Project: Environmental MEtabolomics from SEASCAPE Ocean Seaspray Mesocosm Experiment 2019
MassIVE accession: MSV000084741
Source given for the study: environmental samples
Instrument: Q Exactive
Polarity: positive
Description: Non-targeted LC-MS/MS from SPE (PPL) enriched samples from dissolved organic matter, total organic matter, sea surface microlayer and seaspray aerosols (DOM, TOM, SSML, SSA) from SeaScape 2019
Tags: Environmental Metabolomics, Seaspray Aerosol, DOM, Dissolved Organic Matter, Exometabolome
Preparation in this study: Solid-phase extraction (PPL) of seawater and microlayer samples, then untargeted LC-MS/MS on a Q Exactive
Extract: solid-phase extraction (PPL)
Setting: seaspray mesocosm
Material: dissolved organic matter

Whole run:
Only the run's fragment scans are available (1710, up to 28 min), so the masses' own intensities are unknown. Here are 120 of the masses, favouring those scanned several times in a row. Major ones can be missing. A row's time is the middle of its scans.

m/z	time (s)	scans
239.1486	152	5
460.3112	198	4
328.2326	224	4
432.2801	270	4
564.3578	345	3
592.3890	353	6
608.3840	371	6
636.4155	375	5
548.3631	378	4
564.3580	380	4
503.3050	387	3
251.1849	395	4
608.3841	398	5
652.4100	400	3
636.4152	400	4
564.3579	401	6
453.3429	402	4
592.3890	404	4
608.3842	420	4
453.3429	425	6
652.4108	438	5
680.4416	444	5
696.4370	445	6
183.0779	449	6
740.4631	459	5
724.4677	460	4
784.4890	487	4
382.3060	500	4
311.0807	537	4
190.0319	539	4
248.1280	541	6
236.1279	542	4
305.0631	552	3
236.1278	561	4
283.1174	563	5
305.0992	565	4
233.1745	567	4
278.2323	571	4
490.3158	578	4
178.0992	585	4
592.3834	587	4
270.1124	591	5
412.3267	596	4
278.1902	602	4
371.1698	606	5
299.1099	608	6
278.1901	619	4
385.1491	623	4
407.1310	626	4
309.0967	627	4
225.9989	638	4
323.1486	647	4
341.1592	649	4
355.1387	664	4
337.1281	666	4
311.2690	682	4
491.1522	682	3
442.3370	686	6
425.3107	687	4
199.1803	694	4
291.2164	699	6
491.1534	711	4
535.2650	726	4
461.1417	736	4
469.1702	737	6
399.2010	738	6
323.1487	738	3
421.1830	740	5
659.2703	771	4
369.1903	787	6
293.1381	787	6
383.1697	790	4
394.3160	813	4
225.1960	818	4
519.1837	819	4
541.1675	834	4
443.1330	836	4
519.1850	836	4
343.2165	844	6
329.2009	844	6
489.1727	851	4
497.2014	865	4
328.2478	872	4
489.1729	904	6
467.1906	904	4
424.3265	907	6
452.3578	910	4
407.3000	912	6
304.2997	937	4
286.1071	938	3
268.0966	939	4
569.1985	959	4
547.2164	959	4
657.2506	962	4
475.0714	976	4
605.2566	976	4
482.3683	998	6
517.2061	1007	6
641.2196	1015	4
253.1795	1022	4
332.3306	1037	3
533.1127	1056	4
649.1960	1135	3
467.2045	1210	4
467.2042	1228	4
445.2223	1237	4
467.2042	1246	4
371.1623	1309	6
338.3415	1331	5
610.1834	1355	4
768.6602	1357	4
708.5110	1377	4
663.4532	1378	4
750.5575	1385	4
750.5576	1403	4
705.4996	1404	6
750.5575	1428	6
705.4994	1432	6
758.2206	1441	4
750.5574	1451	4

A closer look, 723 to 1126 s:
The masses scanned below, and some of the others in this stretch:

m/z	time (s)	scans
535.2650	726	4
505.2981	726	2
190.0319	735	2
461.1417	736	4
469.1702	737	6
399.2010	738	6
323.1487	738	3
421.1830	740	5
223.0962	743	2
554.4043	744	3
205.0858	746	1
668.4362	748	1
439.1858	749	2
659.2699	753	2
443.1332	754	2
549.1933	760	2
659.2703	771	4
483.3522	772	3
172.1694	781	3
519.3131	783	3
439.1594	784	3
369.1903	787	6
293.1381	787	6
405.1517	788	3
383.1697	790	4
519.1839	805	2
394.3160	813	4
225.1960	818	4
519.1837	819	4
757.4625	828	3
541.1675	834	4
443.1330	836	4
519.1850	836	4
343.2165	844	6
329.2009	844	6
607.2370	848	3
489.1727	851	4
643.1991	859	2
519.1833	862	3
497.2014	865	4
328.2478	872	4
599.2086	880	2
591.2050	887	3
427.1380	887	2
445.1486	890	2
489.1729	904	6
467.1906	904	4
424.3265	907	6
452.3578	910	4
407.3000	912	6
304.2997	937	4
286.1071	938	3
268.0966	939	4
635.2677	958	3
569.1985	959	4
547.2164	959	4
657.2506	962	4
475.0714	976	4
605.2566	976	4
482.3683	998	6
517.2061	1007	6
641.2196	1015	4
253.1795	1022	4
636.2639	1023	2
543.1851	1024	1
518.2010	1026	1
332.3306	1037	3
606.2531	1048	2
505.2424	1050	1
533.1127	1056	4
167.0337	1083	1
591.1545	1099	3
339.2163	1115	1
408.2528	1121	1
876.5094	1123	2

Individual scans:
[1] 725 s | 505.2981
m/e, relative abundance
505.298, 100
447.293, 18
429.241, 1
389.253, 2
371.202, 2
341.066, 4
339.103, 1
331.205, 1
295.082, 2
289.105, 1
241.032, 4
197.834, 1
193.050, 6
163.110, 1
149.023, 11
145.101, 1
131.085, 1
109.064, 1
Likely formula C23H46O10 ([M+Na]+, ion C23H46NaO10+).
Candidates for C23H46O10 [M+Na]+, with the chance of each: CC(O)COC(C)COC(C)COC(C)COC(C)COC(C)COC(C)COCC(=O)O (in silico) (0.09); CC(CO)OCC(C)OCC(C)OCC(C)OCC(C)OCC(C)OCC(C)OCC(=O)O (in silico) (0.05); none of these (0.86)
Assigned peaks: 149.023 C8H5O3+; 163.110 C11H15O+; 193.050 C10H9O4+; 371.202 C17H32NaO7+ (loss of C6H14O3); 389.253 C20H37O7+; 505.298 C23H46NaO10+ precursor

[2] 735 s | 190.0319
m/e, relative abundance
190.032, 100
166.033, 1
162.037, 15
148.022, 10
Ion formula C10H8NOS+; adduct and structure open.
Candidates for C10H9NO2S [M+H-H2O]+, with the chance of each: 3-(1,3-benzothiazol-2-yl)propanoic acid, O=C(O)CCc1nc2ccccc2s1 (0.37); none of these (0.63)
Assigned peaks: 148.022 C8H6NS+ (loss of C2H2O); 162.037 C9H8NS+ (loss of CO); 190.032 C10H8NOS+ precursor

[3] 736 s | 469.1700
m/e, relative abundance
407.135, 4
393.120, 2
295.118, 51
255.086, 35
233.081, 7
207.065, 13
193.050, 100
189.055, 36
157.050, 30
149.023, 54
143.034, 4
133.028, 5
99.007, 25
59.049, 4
Ion formula C22H29O11+; adduct and structure open.
Assigned peaks: 99.007 C4H3O3+; 133.028 C8H5O2+; 149.023 C8H5O3+; 157.050 C7H9O4+; 189.055 C11H9O3+; 193.050 C10H9O4+; 207.065 C11H11O4+; 233.081 C13H13O4+; 255.086 C12H15O6+; 295.118 C15H19O6+ (loss of C7H10O5)

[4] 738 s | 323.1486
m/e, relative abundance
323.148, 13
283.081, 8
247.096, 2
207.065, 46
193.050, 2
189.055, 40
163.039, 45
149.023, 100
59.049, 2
Ion formula C17H23O6+; adduct and structure open. Class: Benzene and substituted derivatives.
Assigned peaks: 149.023 C8H5O3+ (loss of C9H18O3); 163.039 C9H7O3+ (loss of C8H16O3); 189.055 C11H9O3+ (loss of C6H14O3); 207.065 C11H11O4+ (loss of C6H12O2); 323.148 C17H23O6+ precursor

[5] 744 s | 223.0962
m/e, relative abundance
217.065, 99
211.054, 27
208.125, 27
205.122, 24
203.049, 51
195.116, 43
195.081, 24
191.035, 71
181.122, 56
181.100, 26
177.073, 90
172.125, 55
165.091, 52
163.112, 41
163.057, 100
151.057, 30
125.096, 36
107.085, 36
Ion formula C12H15O4+; adduct and structure open. This scan alone may not settle the call.

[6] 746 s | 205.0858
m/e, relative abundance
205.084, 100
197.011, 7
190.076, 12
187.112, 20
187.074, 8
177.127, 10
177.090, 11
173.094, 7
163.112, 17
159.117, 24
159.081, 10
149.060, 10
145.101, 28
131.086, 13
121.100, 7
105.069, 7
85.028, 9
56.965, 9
Ion formula C12H13O3+; adduct and structure open. This ion alone may not settle the call.

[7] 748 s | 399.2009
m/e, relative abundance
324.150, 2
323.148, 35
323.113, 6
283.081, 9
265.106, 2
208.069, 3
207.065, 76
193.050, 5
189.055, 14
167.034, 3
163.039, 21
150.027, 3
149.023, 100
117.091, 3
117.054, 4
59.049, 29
Likely formula C20H30O8 ([M+H]+, ion C20H31O8+). Class: Benzene and substituted derivatives.
Candidates for C20H30O8 [M+H]+, with the chance of each: bis[2-(2-hydroxypropoxy)propyl] benzene-1,4-dicarboxylate, CC(O)COC(C)COC(=O)c1ccc(C(=O)OCC(C)OCC(C)O)cc1 (0.21); CC(O)COCC(C)OC(=O)c1ccc(C(=O)OC(C)COCC(C)O)cc1 (0.08); bis[3-(3-hydroxypropoxy)propyl] benzene-1,4-dicarboxylate, O=C(OCCCOCCCO)c1ccc(C(=O)OCCCOCCCO)cc1 (0.06); bis[3-(3-hydroxypropoxy)propyl] benzene-1,3-dicarboxylate, O=C(OCCCOCCCO)c1cccc(C(=O)OCCCOCCCO)c1 (0.05); none of these (0.60)
Assigned peaks: 59.049 C3H7O+; 117.054 C5H9O3+; 149.023 C8H5O3+; 163.039 C9H7O3+; 189.055 C11H9O3+; 193.050 C10H9O4+; 207.065 C11H11O4+ (loss of C9H20O4); 283.081 C13H15O7+ (loss of C7H16O); 323.148 C17H23O6+ (loss of C3H8O2)

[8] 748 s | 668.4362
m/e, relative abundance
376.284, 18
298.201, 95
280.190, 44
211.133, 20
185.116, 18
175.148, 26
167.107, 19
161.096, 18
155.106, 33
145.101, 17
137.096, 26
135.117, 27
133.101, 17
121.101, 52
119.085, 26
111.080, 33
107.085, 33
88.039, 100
Ion formula probably C36H62NO10+.
Assigned peaks: 88.039 C3H6NO2+; 107.085 C8H11+; 111.080 C7H11O+; 119.085 C9H11+; 121.101 C9H13+; 133.101 C10H13+; 135.117 C10H15+; 137.096 C9H13O+; 145.101 C11H13+; 155.106 C9H15O2+; 161.096 C11H13O+; 167.107 C10H15O2+; 175.148 C13H19+; 185.116 C10H17O3+; 211.133 C12H19O3+; 280.190 C16H26NO3+; 298.201 C16H28NO4+; 376.284 C23H38NO3+

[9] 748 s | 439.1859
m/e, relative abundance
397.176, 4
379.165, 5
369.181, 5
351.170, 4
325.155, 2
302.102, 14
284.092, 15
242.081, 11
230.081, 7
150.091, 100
Ion formula C24H27N2O6+; adduct and structure open.
Assigned peaks: 150.091 C9H12NO+; 230.081 C13H12NO3+; 242.081 C14H12NO3+ (loss of C10H15NO3); 284.092 C16H14NO4+ (loss of C8H13NO2); 302.102 C16H16NO5+ (loss of C8H11NO); 351.170 C21H23N2O3+ (loss of C3H4O3); 369.181 C21H25N2O4+ (loss of C3H2O2); 379.165 C22H23N2O4+ (loss of C2H4O2); 397.176 C22H25N2O5+ (loss of C2H2O)

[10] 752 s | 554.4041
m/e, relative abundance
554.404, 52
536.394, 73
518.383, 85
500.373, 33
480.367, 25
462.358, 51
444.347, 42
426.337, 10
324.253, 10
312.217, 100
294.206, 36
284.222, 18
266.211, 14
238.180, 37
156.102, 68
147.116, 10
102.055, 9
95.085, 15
Ion formula C31H56NO7+; adduct and structure open.
Assigned peaks: 95.085 C7H11+; 102.055 C4H8NO2+; 147.116 C11H15+; 156.102 C8H14NO2+; 238.180 C14H24NO2+; 266.211 C16H28NO2+; 284.222 C16H30NO3+; 294.206 C17H28NO3+; 312.217 C17H30NO4+; 324.253 C19H34NO3+; 426.337 C28H44NO2+; 444.347 C28H46NO3+; 462.358 C28H48NO4+ (loss of C3H8O3); 480.367 C28H50NO5+ (loss of C3H6O2); 500.373 C31H50NO4+ (loss of 3 H2O); 518.383 C31H52NO5+ (loss of 2 H2O); 536.394 C31H54NO6+ (loss of H2O); 554.404 C31H56NO7+ precursor

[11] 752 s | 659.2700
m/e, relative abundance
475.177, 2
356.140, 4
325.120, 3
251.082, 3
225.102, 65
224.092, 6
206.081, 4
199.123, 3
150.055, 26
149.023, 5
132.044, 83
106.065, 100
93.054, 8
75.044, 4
Likely formula C35H38N4O9 ([M+H]+, ion C35H39N4O9+).
Candidates for C35H38N4O9 [M+H]+, with the chance of each: O=C(Nc1ccc(Cc2ccc(NC(=O)OCC(O)CO)cc2)cc1)Nc1ccc(Cc2ccc(NC(=O)OCC(O)CO)cc2)cc1 (in silico) (0.20); none of these (0.80)
Assigned peaks: 75.044 C3H7O2+; 93.054 C3H9O3+; 106.065 C7H8N+; 132.044 C8H6NO+; 149.023 C8H5O3+; 150.055 C8H8NO2+; 206.081 C11H12NO3+; 224.092 C11H14NO4+; 225.102 C14H13N2O+; 356.140 C22H18N3O2+

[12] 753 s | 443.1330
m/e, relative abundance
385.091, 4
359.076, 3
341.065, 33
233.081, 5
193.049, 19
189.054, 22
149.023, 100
Ion formula probably C23H23O9+.
Assigned peaks: 149.023 C8H5O3+; 189.054 C11H9O3+; 193.049 C10H9O4+; 233.081 C13H13O4+; 341.065 C18H13O7+ (loss of C5H10O2); 385.091 C20H17O8+ (loss of C3H6O)

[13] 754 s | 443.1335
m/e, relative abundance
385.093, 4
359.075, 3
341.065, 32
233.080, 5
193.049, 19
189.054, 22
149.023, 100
Ion formula probably C23H23O9+.
Assigned peaks: 149.023 C8H5O3+; 189.054 C11H9O3+; 193.049 C10H9O4+; 233.080 C13H13O4+; 341.065 C18H13O7+ (loss of C5H10O2)

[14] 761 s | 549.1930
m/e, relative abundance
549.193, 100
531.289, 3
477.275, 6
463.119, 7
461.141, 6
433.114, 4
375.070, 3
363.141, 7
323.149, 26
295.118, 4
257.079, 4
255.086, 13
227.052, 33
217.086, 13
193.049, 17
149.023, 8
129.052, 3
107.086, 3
Likely formula C25H34O12 ([M+Na]+, ion C25H34NaO12+).
Assigned peaks: 107.086 C8H11+; 129.052 C4H10NaO3+; 149.023 C8H5O3+; 193.049 C10H9O4+; 217.086 C13H13O3+; 227.052 C8H12NaO6+; 255.086 C12H15O6+; 257.079 C13H14NaO4+; 295.118 C15H19O6+; 323.149 C17H23O6+; 363.141 C17H24NaO7+ (loss of C8H10O5); 461.141 C21H26NaO10+ (loss of C4H8O2); 463.119 C20H24NaO11+ (loss of C5H10O); 549.193 C25H34NaO12+ precursor

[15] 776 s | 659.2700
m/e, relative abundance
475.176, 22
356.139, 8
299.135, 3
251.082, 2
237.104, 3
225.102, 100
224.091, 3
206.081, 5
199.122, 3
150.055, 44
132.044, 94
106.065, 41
Likely formula C35H38N4O9 ([M+H]+, ion C35H39N4O9+).
Candidates for C35H38N4O9 [M+H]+, with the chance of each: O=C(Nc1ccc(Cc2ccc(NC(=O)OCC(O)CO)cc2)cc1)Nc1ccc(Cc2ccc(NC(=O)OCC(O)CO)cc2)cc1 (in silico) (0.20); none of these (0.80)
Assigned peaks: 106.065 C7H8N+; 132.044 C8H6NO+; 150.055 C8H8NO2+; 206.081 C11H12NO3+; 225.102 C14H13N2O+; 356.139 C22H18N3O2+; 475.176 C28H27O7+ (loss of C7H12N4O2)

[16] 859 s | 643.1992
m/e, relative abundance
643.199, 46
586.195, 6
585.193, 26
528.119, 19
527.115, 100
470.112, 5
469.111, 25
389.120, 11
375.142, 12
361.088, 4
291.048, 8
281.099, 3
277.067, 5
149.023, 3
Likely formula C30H36O14 ([M+Na]+, ion C30H36NaO14+).
Assigned peaks: 277.067 C12H14NaO6+; 291.048 C14H11O7+; 389.120 C18H22NaO8+; 527.115 C24H24NaO12+ (loss of C6H12O2); 643.199 C30H36NaO14+ precursor

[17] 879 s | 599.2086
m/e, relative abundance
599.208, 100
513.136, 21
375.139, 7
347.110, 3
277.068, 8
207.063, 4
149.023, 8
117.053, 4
Likely formula C29H36O12 ([M+Na]+, ion C29H36NaO12+).
Assigned peaks: 117.053 C5H9O3+; 149.023 C8H5O3+; 207.063 C9H12NaO4+; 277.068 C12H14NaO6+; 347.110 C16H20NaO7+; 599.208 C29H36NaO12+ precursor

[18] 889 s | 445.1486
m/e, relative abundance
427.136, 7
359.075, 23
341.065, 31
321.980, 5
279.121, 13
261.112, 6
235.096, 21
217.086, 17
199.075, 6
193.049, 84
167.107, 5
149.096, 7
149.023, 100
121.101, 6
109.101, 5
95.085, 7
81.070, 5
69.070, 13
Likely formula C23H24O9 ([M+H]+, ion C23H25O9+).
Assigned peaks: 69.070 C5H9+; 81.070 C6H9+; 95.085 C7H11+; 109.101 C8H13+; 121.101 C9H13+; 149.023 C8H5O3+; 149.096 C10H13O+; 167.107 C10H15O2+; 193.049 C10H9O4+; 199.075 C13H11O2+; 217.086 C13H13O3+; 235.096 C13H15O4+; 261.112 C15H17O4+ (loss of C8H8O5); 279.121 C15H19O5+ (loss of C8H6O4); 341.065 C18H13O7+ (loss of C5H12O2); 359.075 C18H15O8+ (loss of C5H10O); 427.136 C23H23O8+ (loss of H2O)

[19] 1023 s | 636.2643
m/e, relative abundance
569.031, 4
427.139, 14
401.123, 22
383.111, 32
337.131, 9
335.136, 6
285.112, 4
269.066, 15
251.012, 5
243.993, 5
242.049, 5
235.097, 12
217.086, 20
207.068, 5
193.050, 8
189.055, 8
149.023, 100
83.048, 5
Likely formula C31H38O13 ([M+NH4]+, ion C31H42NO13+).
Assigned peaks: 83.048 C5H7O+; 149.023 C8H5O3+; 189.055 C11H9O3+; 193.050 C10H9O4+; 217.086 C13H13O3+; 242.049 C6H12NO9+; 243.993 C4H6NO11+; 269.066 C12H13O7+; 285.112 C17H17O4+; 383.111 C21H19O7+; 401.123 C21H21O8+; 427.139 C23H23O8+

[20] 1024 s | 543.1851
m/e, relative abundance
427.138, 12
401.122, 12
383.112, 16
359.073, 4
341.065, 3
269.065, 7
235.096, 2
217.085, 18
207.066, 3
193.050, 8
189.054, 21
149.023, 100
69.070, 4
Likely formula C28H30O11 ([M+H]+, ion C28H31O11+).
Assigned peaks: 69.070 C5H9+; 149.023 C8H5O3+; 189.054 C11H9O3+; 193.050 C10H9O4+; 217.085 C13H13O3+; 269.065 C12H13O7+; 383.112 C21H19O7+ (loss of C7H12O4); 401.122 C21H21O8+ (loss of C7H10O3); 427.138 C23H23O8+ (loss of C5H8O3)

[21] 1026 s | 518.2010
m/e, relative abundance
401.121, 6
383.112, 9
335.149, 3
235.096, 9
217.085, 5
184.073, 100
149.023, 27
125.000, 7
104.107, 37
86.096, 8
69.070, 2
Precursor ion composition C26H32NO10+; no structure assigned.
Assigned peaks: 149.023 C8H5O3+; 217.085 C13H13O3+; 235.096 C13H15O4+; 383.112 C21H19O7+ (loss of C5H13NO3); 401.121 C21H21O8+ (loss of C5H11NO2)

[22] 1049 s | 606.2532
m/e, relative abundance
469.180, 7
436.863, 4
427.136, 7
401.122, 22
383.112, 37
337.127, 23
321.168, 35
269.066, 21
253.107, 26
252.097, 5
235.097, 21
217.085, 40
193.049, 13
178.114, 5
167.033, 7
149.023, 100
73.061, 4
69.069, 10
Likely formula C30H36O12 ([M+NH4]+, ion C30H40NO12+).
Assigned peaks: 69.069 C5H9+; 149.023 C8H5O3+; 167.033 C8H7O4+; 193.049 C10H9O4+; 217.085 C13H13O3+; 235.097 C13H15O4+; 253.107 C13H17O5+; 269.066 C12H13O7+; 321.168 C18H25O5+; 337.127 C17H21O7+; 383.112 C21H19O7+; 401.122 C21H21O8+

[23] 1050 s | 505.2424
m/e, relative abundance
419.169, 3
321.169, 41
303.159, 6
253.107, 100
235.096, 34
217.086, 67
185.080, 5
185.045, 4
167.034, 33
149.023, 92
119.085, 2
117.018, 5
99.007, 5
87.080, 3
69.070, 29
Ion formula probably C27H37O9+.
Assigned peaks: 69.070 C5H9+; 99.007 C4H3O3+; 117.018 C4H5O4+; 149.023 C8H5O3+; 167.034 C8H7O4+; 185.080 C9H13O4+; 217.086 C13H13O3+; 235.096 C13H15O4+; 253.107 C13H17O5+; 303.159 C18H23O4+; 321.169 C18H25O5+ (loss of C9H12O4)

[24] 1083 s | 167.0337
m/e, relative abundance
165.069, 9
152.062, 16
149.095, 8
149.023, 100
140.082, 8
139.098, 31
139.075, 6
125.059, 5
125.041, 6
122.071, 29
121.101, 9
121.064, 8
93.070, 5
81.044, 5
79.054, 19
Likely formula C8H6O4 ([M+H]+, ion C8H7O4+).
Assigned peaks: 79.054 C6H7+ (loss of C2O4); 149.023 C8H5O3+ (loss of H2O)

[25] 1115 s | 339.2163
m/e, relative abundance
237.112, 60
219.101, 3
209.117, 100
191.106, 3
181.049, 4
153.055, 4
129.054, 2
Ion formula C19H31O5+; adduct and structure open. Class: Carboxylic acids and derivatives.
Assigned peaks: 153.055 C8H9O3+ (loss of C11H22O2); 181.049 C9H9O4+ (loss of C10H22O); 209.117 C12H17O3+ (loss of C7H14O2); 237.112 C13H17O4+ (loss of C6H14O)

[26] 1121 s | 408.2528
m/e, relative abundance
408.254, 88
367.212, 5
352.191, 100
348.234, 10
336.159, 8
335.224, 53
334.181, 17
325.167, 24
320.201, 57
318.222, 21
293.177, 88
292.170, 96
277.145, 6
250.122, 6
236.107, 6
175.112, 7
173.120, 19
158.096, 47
Ion formula C26H34NO3+; adduct and structure open.
Assigned peaks: 158.096 C11H12N+; 173.120 C12H15N+•; 175.112 C12H15O+; 236.107 C16H14NO+ (loss of C10H20O2); 250.122 C17H16NO+ (loss of C9H18O2); 292.170 C20H22NO+ (loss of C6H12O2); 293.177 C20H23NO+•; 318.222 C23H28N+ (loss of C3H6O3); 320.201 C22H26NO+ (loss of C4H8O2); 325.167 C20H23NO3+•; 334.181 C22H24NO2+ (loss of C4H10O); 335.224 C23H29NO+•; 336.159 C21H22NO3+ (loss of C5H12); 352.191 C22H26NO3+ (loss of C4H8); 408.254 C26H34NO3+ precursor

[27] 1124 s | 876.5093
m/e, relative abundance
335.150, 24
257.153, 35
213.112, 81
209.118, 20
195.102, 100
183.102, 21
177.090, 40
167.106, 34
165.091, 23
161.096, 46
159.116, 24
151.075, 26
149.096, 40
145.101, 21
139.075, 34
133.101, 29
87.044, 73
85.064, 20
Ion formula C47H74NO14+; adduct and structure open.
Assigned peaks: 85.064 C5H9O+; 87.044 C4H7O2+; 133.101 C10H13+; 139.075 C8H11O2+; 145.101 C11H13+; 149.096 C10H13O+; 151.075 C9H11O2+; 159.116 C12H15+; 161.096 C11H13O+; 165.091 C10H13O2+; 167.106 C10H15O2+; 177.090 C11H13O2+; 183.102 C10H15O3+; 195.102 C11H15O3+; 213.112 C11H17O4+; 257.153 C17H21O2+; 335.150 C21H21NO3+•

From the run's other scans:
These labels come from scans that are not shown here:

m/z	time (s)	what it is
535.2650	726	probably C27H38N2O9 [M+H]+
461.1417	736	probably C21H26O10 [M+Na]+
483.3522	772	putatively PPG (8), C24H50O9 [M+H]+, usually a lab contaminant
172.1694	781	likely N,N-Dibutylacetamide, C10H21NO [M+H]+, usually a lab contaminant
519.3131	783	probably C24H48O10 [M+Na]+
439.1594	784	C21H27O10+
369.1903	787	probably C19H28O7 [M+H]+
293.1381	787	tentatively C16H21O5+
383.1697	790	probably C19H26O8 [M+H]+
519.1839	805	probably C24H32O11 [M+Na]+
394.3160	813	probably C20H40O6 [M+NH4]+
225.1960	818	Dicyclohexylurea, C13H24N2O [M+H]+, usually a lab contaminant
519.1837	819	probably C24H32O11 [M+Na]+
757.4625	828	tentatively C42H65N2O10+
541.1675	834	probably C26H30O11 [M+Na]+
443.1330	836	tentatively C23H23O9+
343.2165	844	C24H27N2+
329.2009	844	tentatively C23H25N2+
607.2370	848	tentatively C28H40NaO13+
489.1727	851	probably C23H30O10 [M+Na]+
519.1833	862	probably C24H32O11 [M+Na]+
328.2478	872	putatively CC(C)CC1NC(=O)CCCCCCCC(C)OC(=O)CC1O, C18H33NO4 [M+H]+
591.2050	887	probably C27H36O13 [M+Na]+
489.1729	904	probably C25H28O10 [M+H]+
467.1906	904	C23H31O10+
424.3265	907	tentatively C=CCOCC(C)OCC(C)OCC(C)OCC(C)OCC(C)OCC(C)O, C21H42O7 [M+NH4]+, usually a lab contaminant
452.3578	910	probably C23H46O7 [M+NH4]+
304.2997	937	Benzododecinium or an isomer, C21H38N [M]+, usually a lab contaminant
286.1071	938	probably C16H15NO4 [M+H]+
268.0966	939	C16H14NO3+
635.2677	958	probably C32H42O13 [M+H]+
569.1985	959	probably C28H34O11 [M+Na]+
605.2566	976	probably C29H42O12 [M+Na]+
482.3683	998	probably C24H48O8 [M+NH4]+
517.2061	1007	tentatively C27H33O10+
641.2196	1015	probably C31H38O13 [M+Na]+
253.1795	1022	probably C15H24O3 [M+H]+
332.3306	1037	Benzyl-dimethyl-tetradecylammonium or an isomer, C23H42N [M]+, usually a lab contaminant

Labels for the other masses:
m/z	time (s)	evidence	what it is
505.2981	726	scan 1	probably C23H46O10 [M+Na]+
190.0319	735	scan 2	C10H8NOS+
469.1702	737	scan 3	C22H29O11+
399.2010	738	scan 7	probably C20H30O8 [M+H]+
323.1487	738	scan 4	C17H23O6+
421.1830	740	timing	probably [M+Na]+ of the molecule that gives 399.2010 (C20H30O8)
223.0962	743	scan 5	probably C12H15O4+
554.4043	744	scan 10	C31H56NO7+
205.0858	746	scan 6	probably C12H13O3+
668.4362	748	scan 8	tentatively C36H62NO10+
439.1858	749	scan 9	C24H27N2O6+
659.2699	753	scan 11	probably C35H38N4O9 [M+H]+
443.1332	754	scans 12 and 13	tentatively C23H23O9+
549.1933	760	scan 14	probably C25H34O12 [M+Na]+
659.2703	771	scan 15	probably C35H38N4O9 [M+H]+
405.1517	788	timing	probably [M+Na]+ of the molecule that gives 383.1697 (C19H26O8)
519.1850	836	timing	probably [M+H]+ of the molecule that gives 541.1675 (C26H30O11)
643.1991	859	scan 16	probably C30H36O14 [M+Na]+
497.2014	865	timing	probably [M+H]+ of the molecule that gives 519.1833 (C24H32O11)
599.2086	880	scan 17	probably C29H36O12 [M+Na]+
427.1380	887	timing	probably [M+H-H2O]+ of the molecule that gives 445.1486 (C23H24O9)
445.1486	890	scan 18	probably C23H24O9 [M+H]+
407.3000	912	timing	probably [M+H]+ of the molecule that gives 424.3265 (tentatively C=CCOCC(C)OCC(C)OCC(C)OCC(C)OCC(C)OCC(C)O), usually a lab contaminant
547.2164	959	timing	probably [M+H]+ of the molecule that gives 569.1985 (C28H34O11)
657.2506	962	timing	probably [M+Na]+ of the molecule that gives 635.2677 (C32H42O13)
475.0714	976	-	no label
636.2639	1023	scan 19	probably C31H38O13 [M+NH4]+
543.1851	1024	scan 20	probably C28H30O11 [M+H]+
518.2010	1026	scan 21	C26H32NO10+
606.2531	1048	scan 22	probably C30H36O12 [M+NH4]+
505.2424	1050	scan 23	tentatively C27H37O9+
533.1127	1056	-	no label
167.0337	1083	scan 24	probably C8H6O4 [M+H]+
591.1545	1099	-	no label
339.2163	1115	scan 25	C19H31O5+
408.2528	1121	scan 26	C26H34NO3+
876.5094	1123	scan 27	C47H74NO14+

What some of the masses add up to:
- At 738 s, 2 masses probably come from one molecule, C20H30O8: 399.2010 [M+H]+ and 421.1830 [M+Na]+.
- At 790 s, 2 masses probably come from one molecule, C19H26O8: 383.1697 [M+H]+ and 405.1517 [M+Na]+.
- At 834 s, 2 masses probably come from one molecule, C26H30O11: 541.1675 [M+Na]+ and 519.1850 [M+H]+.
- At 862 s, 2 masses probably come from one molecule, C24H32O11: 519.1833 [M+Na]+ and 497.2014 [M+H]+.
- At 890 s, 2 masses probably come from one molecule, C23H24O9: 445.1486 [M+H]+ and 427.1380 [M+H-H2O]+.
- At 907 s, 2 masses probably come from one molecule, tentatively C=CCOCC(C)OCC(C)OCC(C)OCC(C)OCC(C)OCC(C)O (C21H42O7), usually a lab contaminant: 424.3265 [M+NH4]+ and 407.3000 [M+H]+.
- At 958 s, 2 masses probably come from one molecule, C32H42O13: 635.2677 [M+H]+ and 657.2506 [M+Na]+.
- At 959 s, 2 masses probably come from one molecule, C28H34O11: 569.1985 [M+Na]+ and 547.2164 [M+H]+.